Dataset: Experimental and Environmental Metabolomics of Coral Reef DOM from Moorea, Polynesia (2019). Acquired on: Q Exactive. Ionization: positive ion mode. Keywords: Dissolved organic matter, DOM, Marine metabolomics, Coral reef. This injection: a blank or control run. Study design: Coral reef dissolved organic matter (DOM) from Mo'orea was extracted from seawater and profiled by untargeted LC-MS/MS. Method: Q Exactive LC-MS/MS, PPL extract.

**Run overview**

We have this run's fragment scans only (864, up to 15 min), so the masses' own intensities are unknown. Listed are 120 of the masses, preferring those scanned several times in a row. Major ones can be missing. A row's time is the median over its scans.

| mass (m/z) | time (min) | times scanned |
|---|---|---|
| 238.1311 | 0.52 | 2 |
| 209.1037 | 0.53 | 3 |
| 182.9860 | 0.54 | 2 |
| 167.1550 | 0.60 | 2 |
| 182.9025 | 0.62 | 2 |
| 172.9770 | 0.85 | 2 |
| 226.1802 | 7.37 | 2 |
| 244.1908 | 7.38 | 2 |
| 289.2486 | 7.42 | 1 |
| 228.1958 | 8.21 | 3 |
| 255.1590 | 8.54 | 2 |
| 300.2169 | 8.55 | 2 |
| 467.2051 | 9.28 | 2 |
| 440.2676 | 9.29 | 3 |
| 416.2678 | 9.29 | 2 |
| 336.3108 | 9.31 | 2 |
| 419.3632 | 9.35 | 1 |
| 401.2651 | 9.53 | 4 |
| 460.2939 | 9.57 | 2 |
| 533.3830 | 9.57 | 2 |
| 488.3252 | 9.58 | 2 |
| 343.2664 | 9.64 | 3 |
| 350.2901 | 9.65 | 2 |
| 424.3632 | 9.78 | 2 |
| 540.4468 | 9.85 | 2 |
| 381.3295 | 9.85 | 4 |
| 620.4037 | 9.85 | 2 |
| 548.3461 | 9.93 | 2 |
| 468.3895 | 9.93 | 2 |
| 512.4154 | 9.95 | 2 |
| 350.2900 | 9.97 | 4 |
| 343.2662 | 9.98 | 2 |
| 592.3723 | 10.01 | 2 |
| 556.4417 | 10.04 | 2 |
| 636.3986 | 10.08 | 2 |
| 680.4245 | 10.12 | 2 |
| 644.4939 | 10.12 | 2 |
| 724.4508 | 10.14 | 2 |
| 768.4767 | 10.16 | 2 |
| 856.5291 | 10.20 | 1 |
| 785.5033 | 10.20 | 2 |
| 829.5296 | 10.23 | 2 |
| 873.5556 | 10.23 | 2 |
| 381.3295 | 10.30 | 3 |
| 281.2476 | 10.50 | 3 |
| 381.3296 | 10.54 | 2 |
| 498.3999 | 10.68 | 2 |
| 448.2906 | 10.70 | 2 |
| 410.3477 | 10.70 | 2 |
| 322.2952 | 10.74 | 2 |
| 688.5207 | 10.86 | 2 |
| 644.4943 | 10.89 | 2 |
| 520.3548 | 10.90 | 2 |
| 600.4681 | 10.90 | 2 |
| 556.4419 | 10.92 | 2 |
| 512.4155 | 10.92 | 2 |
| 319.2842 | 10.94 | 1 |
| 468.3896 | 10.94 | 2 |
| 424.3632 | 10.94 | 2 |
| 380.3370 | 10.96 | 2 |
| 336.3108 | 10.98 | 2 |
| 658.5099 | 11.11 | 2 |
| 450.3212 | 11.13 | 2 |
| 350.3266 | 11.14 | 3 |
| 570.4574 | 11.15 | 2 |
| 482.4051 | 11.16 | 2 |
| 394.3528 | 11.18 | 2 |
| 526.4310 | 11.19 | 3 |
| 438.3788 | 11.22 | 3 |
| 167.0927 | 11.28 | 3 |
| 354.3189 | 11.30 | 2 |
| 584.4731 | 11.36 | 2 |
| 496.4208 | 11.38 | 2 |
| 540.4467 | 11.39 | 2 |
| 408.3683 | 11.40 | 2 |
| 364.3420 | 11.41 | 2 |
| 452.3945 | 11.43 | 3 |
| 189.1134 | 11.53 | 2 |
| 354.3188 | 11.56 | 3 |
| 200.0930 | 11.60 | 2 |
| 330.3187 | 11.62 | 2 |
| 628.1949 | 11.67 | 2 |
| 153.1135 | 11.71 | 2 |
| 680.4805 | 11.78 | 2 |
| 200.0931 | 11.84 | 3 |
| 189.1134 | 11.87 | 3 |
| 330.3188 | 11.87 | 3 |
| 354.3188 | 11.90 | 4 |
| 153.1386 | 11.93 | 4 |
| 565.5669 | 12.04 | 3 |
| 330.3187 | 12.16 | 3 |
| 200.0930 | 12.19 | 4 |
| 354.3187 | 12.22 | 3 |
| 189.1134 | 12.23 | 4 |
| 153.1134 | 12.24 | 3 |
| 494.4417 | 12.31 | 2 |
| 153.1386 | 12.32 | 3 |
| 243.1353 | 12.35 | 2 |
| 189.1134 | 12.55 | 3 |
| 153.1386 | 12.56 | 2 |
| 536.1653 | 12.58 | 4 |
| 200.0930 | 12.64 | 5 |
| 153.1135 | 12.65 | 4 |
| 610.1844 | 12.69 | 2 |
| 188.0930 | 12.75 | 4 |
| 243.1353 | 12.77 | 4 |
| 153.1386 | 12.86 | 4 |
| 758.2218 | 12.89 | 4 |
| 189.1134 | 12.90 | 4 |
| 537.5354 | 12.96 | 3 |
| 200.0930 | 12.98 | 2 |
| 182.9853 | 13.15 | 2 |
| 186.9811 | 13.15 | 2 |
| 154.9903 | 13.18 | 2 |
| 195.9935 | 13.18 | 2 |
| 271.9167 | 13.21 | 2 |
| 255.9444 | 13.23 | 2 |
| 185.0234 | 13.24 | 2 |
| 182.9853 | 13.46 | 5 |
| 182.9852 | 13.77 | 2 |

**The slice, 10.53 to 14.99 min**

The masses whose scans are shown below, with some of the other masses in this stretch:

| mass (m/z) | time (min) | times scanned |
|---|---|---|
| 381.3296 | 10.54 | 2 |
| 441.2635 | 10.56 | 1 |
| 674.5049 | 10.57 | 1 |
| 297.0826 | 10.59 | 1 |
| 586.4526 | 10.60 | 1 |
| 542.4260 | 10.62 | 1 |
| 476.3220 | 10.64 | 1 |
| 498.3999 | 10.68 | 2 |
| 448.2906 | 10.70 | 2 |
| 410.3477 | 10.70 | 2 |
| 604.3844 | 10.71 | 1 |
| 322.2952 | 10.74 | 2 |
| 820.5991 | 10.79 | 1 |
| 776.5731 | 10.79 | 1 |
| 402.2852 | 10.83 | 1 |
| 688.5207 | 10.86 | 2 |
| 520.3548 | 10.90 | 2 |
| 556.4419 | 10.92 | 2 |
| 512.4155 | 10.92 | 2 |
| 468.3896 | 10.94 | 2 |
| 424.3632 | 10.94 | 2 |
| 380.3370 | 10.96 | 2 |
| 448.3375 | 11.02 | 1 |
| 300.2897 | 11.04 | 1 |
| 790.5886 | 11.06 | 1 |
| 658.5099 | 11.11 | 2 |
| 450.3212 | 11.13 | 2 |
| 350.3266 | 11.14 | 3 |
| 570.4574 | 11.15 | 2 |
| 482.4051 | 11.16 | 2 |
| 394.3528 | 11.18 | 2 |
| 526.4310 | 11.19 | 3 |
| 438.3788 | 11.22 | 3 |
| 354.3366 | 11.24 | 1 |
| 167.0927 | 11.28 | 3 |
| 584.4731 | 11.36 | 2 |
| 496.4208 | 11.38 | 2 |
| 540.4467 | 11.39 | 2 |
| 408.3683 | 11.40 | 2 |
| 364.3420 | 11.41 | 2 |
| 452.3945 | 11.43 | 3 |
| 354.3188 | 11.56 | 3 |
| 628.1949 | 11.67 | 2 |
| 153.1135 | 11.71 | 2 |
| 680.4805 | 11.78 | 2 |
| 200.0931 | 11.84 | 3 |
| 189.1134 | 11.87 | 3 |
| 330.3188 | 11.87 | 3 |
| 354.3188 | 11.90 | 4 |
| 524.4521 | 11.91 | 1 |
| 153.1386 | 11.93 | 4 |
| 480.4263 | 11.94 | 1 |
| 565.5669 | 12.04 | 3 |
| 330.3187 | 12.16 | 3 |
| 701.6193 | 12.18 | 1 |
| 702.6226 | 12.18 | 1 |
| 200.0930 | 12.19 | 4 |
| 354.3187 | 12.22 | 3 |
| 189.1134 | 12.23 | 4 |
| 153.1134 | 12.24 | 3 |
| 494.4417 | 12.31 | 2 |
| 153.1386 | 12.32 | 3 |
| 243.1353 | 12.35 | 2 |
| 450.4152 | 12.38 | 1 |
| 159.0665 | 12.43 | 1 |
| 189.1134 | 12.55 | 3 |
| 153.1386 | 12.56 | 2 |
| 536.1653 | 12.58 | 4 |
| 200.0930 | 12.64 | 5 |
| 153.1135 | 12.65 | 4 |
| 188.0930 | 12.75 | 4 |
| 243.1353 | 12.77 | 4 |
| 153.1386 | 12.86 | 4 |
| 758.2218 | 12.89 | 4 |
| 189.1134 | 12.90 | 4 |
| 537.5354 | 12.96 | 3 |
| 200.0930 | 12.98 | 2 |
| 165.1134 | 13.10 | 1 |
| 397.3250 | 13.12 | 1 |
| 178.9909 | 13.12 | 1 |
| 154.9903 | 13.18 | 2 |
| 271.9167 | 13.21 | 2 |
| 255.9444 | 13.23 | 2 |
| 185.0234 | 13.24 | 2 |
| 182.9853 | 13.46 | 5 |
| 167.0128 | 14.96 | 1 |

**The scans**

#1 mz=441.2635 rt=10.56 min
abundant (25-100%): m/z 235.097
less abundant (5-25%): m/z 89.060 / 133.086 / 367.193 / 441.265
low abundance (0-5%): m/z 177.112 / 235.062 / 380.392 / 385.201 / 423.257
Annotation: Best ion formula, uncertain: C27H37O5+. Confidence 0.86.
Fragment ions:
441.265 C27H37O5+ (precursor)
235.097 C13H15O4+

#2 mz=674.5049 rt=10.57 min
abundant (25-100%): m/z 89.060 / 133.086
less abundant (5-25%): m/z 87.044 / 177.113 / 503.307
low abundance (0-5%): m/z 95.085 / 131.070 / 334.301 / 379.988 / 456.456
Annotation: C33H72NO12+; most likely C33H68O12 as [M+NH4]+. No structure assigned. Confidence 0.94. Class: Organooxygen compounds.
Possible structures for C33H68O12 [M+NH4]+ (probability):
CCCCCCCCCCCOCCOCCOCCOCCOCCOCCOCCOCCOCCOCCOCCO 26%
CCCCCCCCCC(C)OCCOCCOCCOCCOCCOCCOCCOCCOCCOCCOCCO (in silico) 4%
something else 70%
Fragment ions:
503.307 C22H47O12+
177.113 C8H17O4+
133.086 C6H13O3+
89.060 C4H9O2+
87.044 C4H7O2+

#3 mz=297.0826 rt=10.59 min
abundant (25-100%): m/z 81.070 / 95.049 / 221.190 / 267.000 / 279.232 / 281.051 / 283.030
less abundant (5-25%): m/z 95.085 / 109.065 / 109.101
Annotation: Small ions: 95.085 C7H11+, 95.049 C6H7O+, 81.070 C6H9+.

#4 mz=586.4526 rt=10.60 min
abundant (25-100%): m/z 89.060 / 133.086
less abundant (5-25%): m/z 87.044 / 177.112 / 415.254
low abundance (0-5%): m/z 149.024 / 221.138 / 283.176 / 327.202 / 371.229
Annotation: C29H64NO10+; most likely C29H60O10 as [M+NH4]+. No structure assigned. Confidence 0.97. Class: Organooxygen compounds.
Possible structures for C29H60O10 [M+NH4]+ (probability):
CCCCCCCCCCCOCCOCCOCCOCCOCCOCCOCCOCCOCCO 17%
CCCCCCCCCC(C)OCCOCCOCCOCCOCCOCCOCCOCCOCCO (in silico) 5%
something else 78%
Fragment ions:
415.254 C18H39O10+
177.112 C8H17O4+
133.086 C6H13O3+
89.060 C4H9O2+
87.044 C4H7O2+

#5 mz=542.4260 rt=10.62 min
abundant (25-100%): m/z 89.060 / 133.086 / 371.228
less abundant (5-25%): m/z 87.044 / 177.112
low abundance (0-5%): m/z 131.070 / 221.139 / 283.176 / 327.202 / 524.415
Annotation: C27H60NO9+; most likely C27H56O9 as [M+NH4]+. No structure assigned. Confidence 0.99. Class: Organooxygen compounds.
Possible structures for C27H56O9 [M+NH4]+ (probability):
CCCCCCCCCCCOCCOCCOCCOCCOCCOCCOCCOCCO 18%
CCCCCCCCCC(C)OCCOCCOCCOCCOCCOCCOCCOCCO (in silico) 10%
CCCCCCCCC(CC)OCCOCCOCCOCCOCCOCCOCCOCCO (in silico) 4%
something else 68%
Fragment ions:
371.228 C16H35O9+
327.202 C14H31O8+
221.139 C10H21O5+
177.112 C8H17O4+
133.086 C6H13O3+
89.060 C4H9O2+
87.044 C4H7O2+

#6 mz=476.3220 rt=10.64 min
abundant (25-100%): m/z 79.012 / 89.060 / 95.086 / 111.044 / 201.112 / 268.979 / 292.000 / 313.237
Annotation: Tentatively 6-[12-(5-carboxypentanoyloxy)dodecoxy]-6-oxohexanoic acid, O=C(O)CCCCC(=O)OCCCCCCCCCCCCOC(=O)CCCCC(=O)O or a related isomer (C24H42O8, [M+NH4]+). A better scan would help confirm this. Confidence 0.51.
Fragment ions:
313.237 C18H33O4+
201.112 C10H17O4+
111.044 C6H7O2+
95.086 C7H11+
89.060 C4H9O2+

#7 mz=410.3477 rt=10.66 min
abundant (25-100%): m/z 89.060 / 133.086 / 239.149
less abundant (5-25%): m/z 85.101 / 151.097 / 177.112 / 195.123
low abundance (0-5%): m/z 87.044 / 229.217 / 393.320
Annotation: C21H48NO6+; most likely C21H44O6 as [M+NH4]+. No structure assigned. Confidence 0.98. Class: Organooxygen compounds.
Possible structures for C21H44O6 [M+NH4]+ (probability):
2-[2-[2-[2-(2-undecoxyethoxy)ethoxy]ethoxy]ethoxy]ethanol, CCCCCCCCCCCOCCOCCOCCOCCOCCO 43%
CCCCCCCCCC(C)OCCOCCOCCOCCOCCO 19%
CCCCCCCCC(CC)OCCOCCOCCOCCOCCO 6%
something else 32%
Fragment ions:
239.149 C10H23O6+
195.123 C8H19O5+
151.097 C6H15O4+
85.101 C6H13+

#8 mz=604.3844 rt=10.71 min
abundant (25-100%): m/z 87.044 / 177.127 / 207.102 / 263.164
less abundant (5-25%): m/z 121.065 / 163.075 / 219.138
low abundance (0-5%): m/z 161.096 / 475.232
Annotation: [M+NH4]+ of C34H50O8, probably Cc1cc(CCC(=O)OCCOCCOCCOC(=O)CCc2cc(C)c(O)c(C(C)(C)C)c2)cc(C(C)(C)C)c1O. Confidence 0.85. Class: Benzene and substituted derivatives.
Possible structures for C34H50O8 [M+NH4]+ (probability):
Cc1cc(CCC(=O)OCCOCCOCCOC(=O)CCc2cc(C)c(O)c(C(C)(C)C)c2)cc(C(C)(C)C)c1O 85%
something else 15%
Fragment ions:
263.164 C16H23O3+
219.138 C14H19O2+
207.102 C12H15O3+
177.127 C12H17O+
163.075 C10H11O2+
121.065 C8H9O+
87.044 C4H7O2+

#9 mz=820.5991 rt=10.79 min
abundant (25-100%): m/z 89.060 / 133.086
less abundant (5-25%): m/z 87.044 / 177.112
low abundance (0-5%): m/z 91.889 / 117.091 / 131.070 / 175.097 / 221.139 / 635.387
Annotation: C40H86NO15+; most likely C40H82O15 as [M+NH4]+. No structure assigned. Confidence 0.84. Class: Organooxygen compounds. A better scan would help confirm this.
Possible structures for C40H82O15 [M+NH4]+ (probability):
CCCCCCCCCCCCOCCOCCOCCOCCOCCOCCOCCOCCOCCOCCOCCOCCOCCOCCO 44%
something else 56%
Fragment ions:
635.387 C28H59O15+
177.112 C8H17O4+
175.097 C8H15O4+
133.086 C6H13O3+
131.070 C6H11O3+
89.060 C4H9O2+
87.044 C4H7O2+

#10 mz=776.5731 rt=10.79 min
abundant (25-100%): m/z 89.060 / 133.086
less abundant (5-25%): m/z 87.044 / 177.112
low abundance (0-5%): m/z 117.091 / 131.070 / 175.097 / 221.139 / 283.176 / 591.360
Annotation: Best ion formula, uncertain: C38H82NO14+. Confidence 0.50. Class: Organooxygen compounds.
Possible structures for C38H78O14 [M+NH4]+ (probability):
CCCCCCCCCCCCOCCOCCOCCOCCOCCOCCOCCOCCOCCOCCOCCOCCOCCO 42%
something else 58%
Fragment ions:
591.360 C26H55O14+
177.112 C8H17O4+
133.086 C6H13O3+
131.070 C6H11O3+
89.060 C4H9O2+
87.044 C4H7O2+

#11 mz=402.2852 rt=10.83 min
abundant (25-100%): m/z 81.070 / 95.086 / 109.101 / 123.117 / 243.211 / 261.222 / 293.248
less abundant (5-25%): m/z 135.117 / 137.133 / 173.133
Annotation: C21H40NO6+; most likely C21H36O6 as [M+NH4]+. No structure assigned. Confidence 0.84. Class: Fatty Acyls.
Fragment ions:
293.248 C19H33O2+
261.222 C18H29O+
243.211 C18H27+
173.133 C13H17+
137.133 C10H17+
135.117 C10H15+
123.117 C9H15+
109.101 C8H13+
95.086 C7H11+
81.070 C6H9+

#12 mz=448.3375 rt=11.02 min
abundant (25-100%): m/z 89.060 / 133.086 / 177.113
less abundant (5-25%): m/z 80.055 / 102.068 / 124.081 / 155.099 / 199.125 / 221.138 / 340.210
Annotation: Small ions: 133.086 C6H13O3+, 89.060 C4H9O2+.

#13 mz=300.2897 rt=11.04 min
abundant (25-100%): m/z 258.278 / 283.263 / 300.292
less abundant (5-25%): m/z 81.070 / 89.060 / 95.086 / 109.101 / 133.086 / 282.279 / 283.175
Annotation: Precursor loses NH3 to 283.263, H2O to 282.279, C2H2O to 258.278. Small ions: 95.086 C7H11+, 89.060 C4H9O2+, 81.070 C6H9+.

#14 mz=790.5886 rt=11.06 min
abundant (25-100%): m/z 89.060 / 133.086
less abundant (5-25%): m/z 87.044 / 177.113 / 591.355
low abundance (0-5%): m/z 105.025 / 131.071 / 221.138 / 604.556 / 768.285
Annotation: C39H84NO14+; most likely C39H80O14 as [M+NH4]+. No structure assigned. Confidence 0.76. Class: Organooxygen compounds.
Fragment ions:
177.113 C8H17O4+
133.086 C6H13O3+
131.071 C6H11O3+
89.060 C4H9O2+
87.044 C4H7O2+

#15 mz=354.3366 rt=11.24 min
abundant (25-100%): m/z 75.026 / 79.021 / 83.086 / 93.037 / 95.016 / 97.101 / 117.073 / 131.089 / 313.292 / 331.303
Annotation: Best ion formula, uncertain: C22H44NO2+. Much of the strong signal is not assigned to this ion.

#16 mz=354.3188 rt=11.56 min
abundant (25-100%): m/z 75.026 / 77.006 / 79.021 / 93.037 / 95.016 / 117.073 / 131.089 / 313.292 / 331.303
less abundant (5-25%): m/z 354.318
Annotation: Unknown.

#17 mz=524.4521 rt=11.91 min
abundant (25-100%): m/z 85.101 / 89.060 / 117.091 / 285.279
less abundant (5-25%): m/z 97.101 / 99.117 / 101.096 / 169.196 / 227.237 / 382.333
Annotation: C28H62NO7+; most likely C28H58O7 as [M+NH4]+. No structure assigned. Confidence 0.99. Class: Organooxygen compounds.
Possible structures for C28H58O7 [M+NH4]+ (probability):
CCCCCCCCCCCCOCC(C)OCC(C)OCC(C)OCC(C)OCCOCCO 43%
something else 57%
Fragment ions:
285.279 C18H37O2+
227.237 C15H31O+
169.196 C12H25+
117.091 C6H13O2+
101.096 C6H13O+
99.117 C7H15+
97.101 C7H13+
85.101 C6H13+

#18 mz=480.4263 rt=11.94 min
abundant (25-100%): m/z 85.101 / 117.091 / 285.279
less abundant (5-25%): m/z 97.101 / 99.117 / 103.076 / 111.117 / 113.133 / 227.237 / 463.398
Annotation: C26H58NO6+; most likely C26H54O6 as [M+NH4]+. No structure assigned. Confidence 0.90. Class: Organooxygen compounds.
Possible structures for C26H54O6 [M+NH4]+ (probability):
CCCCCCCCCCCCOCC(C)OCC(C)OCC(C)OCC(C)OCCO (in silico) 16%
something else 84%
Fragment ions:
227.237 C15H31O+
117.091 C6H13O2+
113.133 C8H17+
111.117 C8H15+
103.076 C5H11O2+
99.117 C7H15+
97.101 C7H13+
85.101 C6H13+

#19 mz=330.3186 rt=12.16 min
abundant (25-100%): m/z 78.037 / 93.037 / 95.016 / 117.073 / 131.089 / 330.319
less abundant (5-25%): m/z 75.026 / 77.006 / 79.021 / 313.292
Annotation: Precursor loses NH3 to 313.292.

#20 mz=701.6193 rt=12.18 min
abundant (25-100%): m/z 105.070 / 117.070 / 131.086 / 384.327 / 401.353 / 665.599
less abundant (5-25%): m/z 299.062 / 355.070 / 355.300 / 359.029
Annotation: Tentatively CCCCCCC(O)CCCCCCCCCCC(=O)NCc1cccc(CNC(=O)CCCCCCCCCCC(O)CCCCCC)c1 or a related isomer (C44H80N2O4, [M+H]+). Confidence 0.51.
Fragment ions:
665.599 C44H77N2O2+ loss of 2 H2O
401.353 C26H45N2O+
384.327 C26H42NO+
355.300 C25H39O+
131.086 C10H11+
117.070 C9H9+
105.070 C8H9+

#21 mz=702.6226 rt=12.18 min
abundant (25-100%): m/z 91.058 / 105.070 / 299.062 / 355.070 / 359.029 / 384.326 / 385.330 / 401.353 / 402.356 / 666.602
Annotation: Precursor loses 2 H2O to 666.602. Small ions: 105.070 C8H9+.

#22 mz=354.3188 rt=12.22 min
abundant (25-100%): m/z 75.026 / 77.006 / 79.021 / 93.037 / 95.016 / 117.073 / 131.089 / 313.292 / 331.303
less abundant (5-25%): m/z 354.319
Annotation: Unknown.

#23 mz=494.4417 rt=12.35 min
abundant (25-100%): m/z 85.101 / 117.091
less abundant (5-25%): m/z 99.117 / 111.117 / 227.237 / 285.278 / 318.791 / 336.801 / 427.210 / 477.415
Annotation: C27H60NO6+; most likely C27H56O6 as [M+NH4]+. No structure assigned. Confidence 0.96. Class: Organooxygen compounds.
Possible structures for C27H56O6 [M+NH4]+ (probability):
CCCCCCCCCCCCOCC(C)OCC(C)OCC(C)OCC(C)OCC(C)O (in silico) 20%
CCCCCCCCCCCCOC(C)COC(C)COC(C)COC(C)COC(C)CO 7%
something else 73%
Fragment ions:
477.415 C27H57O6+ loss of NH3
227.237 C15H31O+
117.091 C6H13O2+
111.117 C8H15+
99.117 C7H15+
85.101 C6H13+

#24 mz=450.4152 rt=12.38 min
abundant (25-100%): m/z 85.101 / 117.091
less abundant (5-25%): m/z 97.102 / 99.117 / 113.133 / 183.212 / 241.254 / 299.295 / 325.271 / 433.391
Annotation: C25H56NO5+; most likely C25H52O5 as [M+NH4]+. No structure assigned. Confidence 0.97. Class: Organooxygen compounds.
Possible structures for C25H52O5 [M+NH4]+ (probability):
CCCCCCCCCCCCCOCC(C)OCC(C)OCC(C)OCC(C)O (in silico) 17%
CC(C)CCCCCCCCCCOCC(C)OCC(C)OCC(C)OCC(C)O (in silico) 3%
something else 80%
Fragment ions:
241.254 C16H33O+
183.212 C13H27+
117.091 C6H13O2+
113.133 C8H17+
99.117 C7H15+
97.102 C7H13+
85.101 C6H13+

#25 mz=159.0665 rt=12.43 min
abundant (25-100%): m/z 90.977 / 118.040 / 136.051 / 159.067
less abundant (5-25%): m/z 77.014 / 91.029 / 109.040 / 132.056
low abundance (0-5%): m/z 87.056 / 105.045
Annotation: Ion formula C8H7N4+; adduct and structure open.

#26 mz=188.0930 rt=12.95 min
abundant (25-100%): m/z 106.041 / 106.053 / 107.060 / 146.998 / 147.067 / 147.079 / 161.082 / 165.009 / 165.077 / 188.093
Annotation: Ion formula C9H10N5+; adduct and structure open. Confidence 0.98.
Fragment ions:
188.093 C9H10N5+ (precursor)
161.082 C8H9N4+ loss of HCN
147.079 C8H9N3+•
147.067 C7H7N4+ loss of C2H3N
107.060 C6H7N2+ loss of C3H3N3
106.053 C6H6N2+•
106.041 C5H4N3+ loss of C4H6N2

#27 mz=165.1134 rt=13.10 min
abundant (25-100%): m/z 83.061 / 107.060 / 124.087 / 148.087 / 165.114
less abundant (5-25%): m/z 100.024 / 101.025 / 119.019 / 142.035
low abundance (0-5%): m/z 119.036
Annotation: Ion formula C8H13N4+; adduct and structure open. Confidence 1.00.
Fragment ions:
165.114 C8H13N4+ (precursor)
148.087 C8H10N3+ loss of NH3
124.087 C6H10N3+ loss of C2H3N
107.060 C6H7N2+ loss of C2H6N2
83.061 C4H7N2+ loss of C4H6N2

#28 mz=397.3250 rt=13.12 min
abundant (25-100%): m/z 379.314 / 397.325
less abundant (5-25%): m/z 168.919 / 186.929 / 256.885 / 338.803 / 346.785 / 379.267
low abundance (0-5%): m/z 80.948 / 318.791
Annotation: Precursor loses H2O to 379.314. Candidate ion formulas, none certain: C23H45N2OS+, score 0.08.

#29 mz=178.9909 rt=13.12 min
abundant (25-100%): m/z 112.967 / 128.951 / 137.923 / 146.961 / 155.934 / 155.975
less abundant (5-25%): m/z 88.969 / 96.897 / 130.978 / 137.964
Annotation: Reads as inorganic or metal-containing ion. Confidence 0.65.

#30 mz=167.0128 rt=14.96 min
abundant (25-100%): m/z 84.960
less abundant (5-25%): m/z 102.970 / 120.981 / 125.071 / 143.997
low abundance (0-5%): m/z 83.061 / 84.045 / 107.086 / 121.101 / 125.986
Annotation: Reads as inorganic or metal-containing ion. Confidence 0.80.

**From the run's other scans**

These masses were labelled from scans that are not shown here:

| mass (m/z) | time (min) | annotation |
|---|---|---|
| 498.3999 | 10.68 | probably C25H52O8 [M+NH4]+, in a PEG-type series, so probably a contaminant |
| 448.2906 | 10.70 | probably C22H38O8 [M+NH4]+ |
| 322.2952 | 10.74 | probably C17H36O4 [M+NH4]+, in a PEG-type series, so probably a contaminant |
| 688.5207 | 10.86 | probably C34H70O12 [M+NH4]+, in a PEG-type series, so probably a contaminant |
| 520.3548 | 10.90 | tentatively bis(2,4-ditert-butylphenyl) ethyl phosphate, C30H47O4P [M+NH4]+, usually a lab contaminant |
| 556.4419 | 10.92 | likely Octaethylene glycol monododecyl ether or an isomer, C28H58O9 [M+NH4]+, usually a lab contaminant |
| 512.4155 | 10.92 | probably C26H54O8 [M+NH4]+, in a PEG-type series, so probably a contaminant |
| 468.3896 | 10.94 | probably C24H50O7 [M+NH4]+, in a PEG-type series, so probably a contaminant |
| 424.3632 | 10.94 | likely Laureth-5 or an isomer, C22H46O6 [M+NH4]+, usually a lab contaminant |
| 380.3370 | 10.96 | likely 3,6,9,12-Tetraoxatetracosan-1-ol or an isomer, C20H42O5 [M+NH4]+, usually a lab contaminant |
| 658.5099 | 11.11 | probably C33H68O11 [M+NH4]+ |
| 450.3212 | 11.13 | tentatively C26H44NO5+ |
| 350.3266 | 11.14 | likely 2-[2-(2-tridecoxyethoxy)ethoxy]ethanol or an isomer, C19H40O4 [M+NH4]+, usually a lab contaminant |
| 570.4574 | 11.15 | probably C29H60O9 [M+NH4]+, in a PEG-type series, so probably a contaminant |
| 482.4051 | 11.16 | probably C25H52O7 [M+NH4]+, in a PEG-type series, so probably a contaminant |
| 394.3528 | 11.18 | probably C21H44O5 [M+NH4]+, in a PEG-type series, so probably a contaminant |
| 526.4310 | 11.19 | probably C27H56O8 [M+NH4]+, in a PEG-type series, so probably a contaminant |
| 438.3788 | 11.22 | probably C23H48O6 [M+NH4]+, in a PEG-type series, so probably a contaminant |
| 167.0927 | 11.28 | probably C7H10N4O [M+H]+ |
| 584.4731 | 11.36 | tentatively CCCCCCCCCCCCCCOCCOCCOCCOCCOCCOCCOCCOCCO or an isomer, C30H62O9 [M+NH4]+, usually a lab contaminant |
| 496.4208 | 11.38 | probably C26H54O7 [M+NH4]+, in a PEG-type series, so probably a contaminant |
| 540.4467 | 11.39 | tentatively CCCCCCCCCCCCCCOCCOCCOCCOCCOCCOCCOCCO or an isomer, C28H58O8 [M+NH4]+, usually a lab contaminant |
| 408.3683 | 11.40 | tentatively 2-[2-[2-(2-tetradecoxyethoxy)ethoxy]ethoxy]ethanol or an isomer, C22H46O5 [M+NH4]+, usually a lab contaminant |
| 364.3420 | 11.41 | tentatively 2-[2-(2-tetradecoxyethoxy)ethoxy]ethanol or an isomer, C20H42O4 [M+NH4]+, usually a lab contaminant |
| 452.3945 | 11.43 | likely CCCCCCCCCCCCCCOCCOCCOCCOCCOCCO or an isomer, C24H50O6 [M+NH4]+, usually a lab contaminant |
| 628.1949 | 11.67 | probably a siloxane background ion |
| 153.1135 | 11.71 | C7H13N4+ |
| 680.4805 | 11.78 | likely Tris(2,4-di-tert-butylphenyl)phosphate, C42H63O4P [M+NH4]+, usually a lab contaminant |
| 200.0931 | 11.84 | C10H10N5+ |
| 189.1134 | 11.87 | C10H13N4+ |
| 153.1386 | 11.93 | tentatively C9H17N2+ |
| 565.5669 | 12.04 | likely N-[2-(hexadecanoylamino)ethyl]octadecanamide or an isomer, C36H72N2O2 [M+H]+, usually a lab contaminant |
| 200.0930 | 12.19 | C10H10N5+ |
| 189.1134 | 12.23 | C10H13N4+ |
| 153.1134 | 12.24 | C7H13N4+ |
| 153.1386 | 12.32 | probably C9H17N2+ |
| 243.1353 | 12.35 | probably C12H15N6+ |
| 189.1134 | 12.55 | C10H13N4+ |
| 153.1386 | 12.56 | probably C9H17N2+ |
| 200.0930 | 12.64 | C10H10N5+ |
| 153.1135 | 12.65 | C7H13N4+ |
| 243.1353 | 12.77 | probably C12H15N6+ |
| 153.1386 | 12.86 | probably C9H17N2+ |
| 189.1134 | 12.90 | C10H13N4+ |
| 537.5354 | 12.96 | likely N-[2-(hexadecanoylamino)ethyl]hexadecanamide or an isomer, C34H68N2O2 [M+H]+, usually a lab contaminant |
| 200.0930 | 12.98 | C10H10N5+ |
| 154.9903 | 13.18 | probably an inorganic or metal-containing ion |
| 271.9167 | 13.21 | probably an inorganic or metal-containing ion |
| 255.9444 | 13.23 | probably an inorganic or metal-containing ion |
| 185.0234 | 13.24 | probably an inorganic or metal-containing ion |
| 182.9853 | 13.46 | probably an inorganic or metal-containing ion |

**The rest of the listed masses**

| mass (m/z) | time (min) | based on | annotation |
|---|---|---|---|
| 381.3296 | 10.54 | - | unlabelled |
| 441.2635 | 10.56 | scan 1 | tentatively C27H37O5+ |
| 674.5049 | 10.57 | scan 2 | probably C33H68O12 [M+NH4]+ |
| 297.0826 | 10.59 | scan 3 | unlabelled |
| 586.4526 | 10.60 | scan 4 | probably C29H60O10 [M+NH4]+, in a PEG-type series, so probably a contaminant |
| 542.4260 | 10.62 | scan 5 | probably C27H56O9 [M+NH4]+, in a PEG-type series, so probably a contaminant |
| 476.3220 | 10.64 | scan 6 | tentatively 6-[12-(5-carboxypentanoyloxy)dodecoxy]-6-oxohexanoic acid or an isomer, C24H42O8 [M+NH4]+, usually a lab contaminant |
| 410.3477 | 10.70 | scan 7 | probably C21H44O6 [M+NH4]+, in a PEG-type series, so probably a contaminant |
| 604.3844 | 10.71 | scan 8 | likely Cc1cc(CCC(=O)OCCOCCOCCOC(=O)CCc2cc(C)c(O)c(C(C)(C)C)c2)cc(C(C)(C)C)c1O, C34H50O8 [M+NH4]+, usually a lab contaminant |
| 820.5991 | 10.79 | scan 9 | probably C40H82O15 [M+NH4]+, in a PEG-type series, so probably a contaminant |
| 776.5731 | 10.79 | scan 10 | tentatively C38H82NO14+, in a PEG-type series, so probably a contaminant |
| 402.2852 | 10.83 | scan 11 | probably C21H36O6 [M+NH4]+ |
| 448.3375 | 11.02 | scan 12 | unlabelled |
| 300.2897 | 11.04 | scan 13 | unlabelled |
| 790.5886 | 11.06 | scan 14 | probably C39H80O14 [M+NH4]+ |
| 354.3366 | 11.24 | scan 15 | tentatively C22H44NO2+ (the spectrum may be mixed) |
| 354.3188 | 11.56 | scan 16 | unlabelled |
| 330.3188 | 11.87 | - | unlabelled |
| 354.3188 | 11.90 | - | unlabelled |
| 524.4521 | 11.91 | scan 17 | probably C28H58O7 [M+NH4]+ |
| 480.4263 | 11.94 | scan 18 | probably C26H54O6 [M+NH4]+ |
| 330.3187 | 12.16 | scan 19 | unlabelled |
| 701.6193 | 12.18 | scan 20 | tentatively CCCCCCC(O)CCCCCCCCCCC(=O)NCc1cccc(CNC(=O)CCCCCCCCCCC(O)CCCCCC)c1 or an isomer, C44H80N2O4 [M+H]+, usually a lab contaminant |
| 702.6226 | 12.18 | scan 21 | unlabelled |
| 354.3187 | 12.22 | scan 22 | unlabelled |
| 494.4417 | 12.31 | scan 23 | probably C27H56O6 [M+NH4]+ |
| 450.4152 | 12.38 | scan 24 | probably C25H52O5 [M+NH4]+ |
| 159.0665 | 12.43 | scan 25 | probably C8H7N4+ |
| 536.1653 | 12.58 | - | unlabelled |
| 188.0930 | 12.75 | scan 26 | C9H10N5+ |
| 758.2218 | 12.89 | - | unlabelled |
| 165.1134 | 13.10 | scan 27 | C8H13N4+ |
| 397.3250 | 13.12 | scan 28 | unlabelled |
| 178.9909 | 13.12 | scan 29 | probably an inorganic or metal-containing ion |
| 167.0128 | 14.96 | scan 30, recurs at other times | probably an inorganic or metal-containing ion (perhaps background, or a peak's tail) |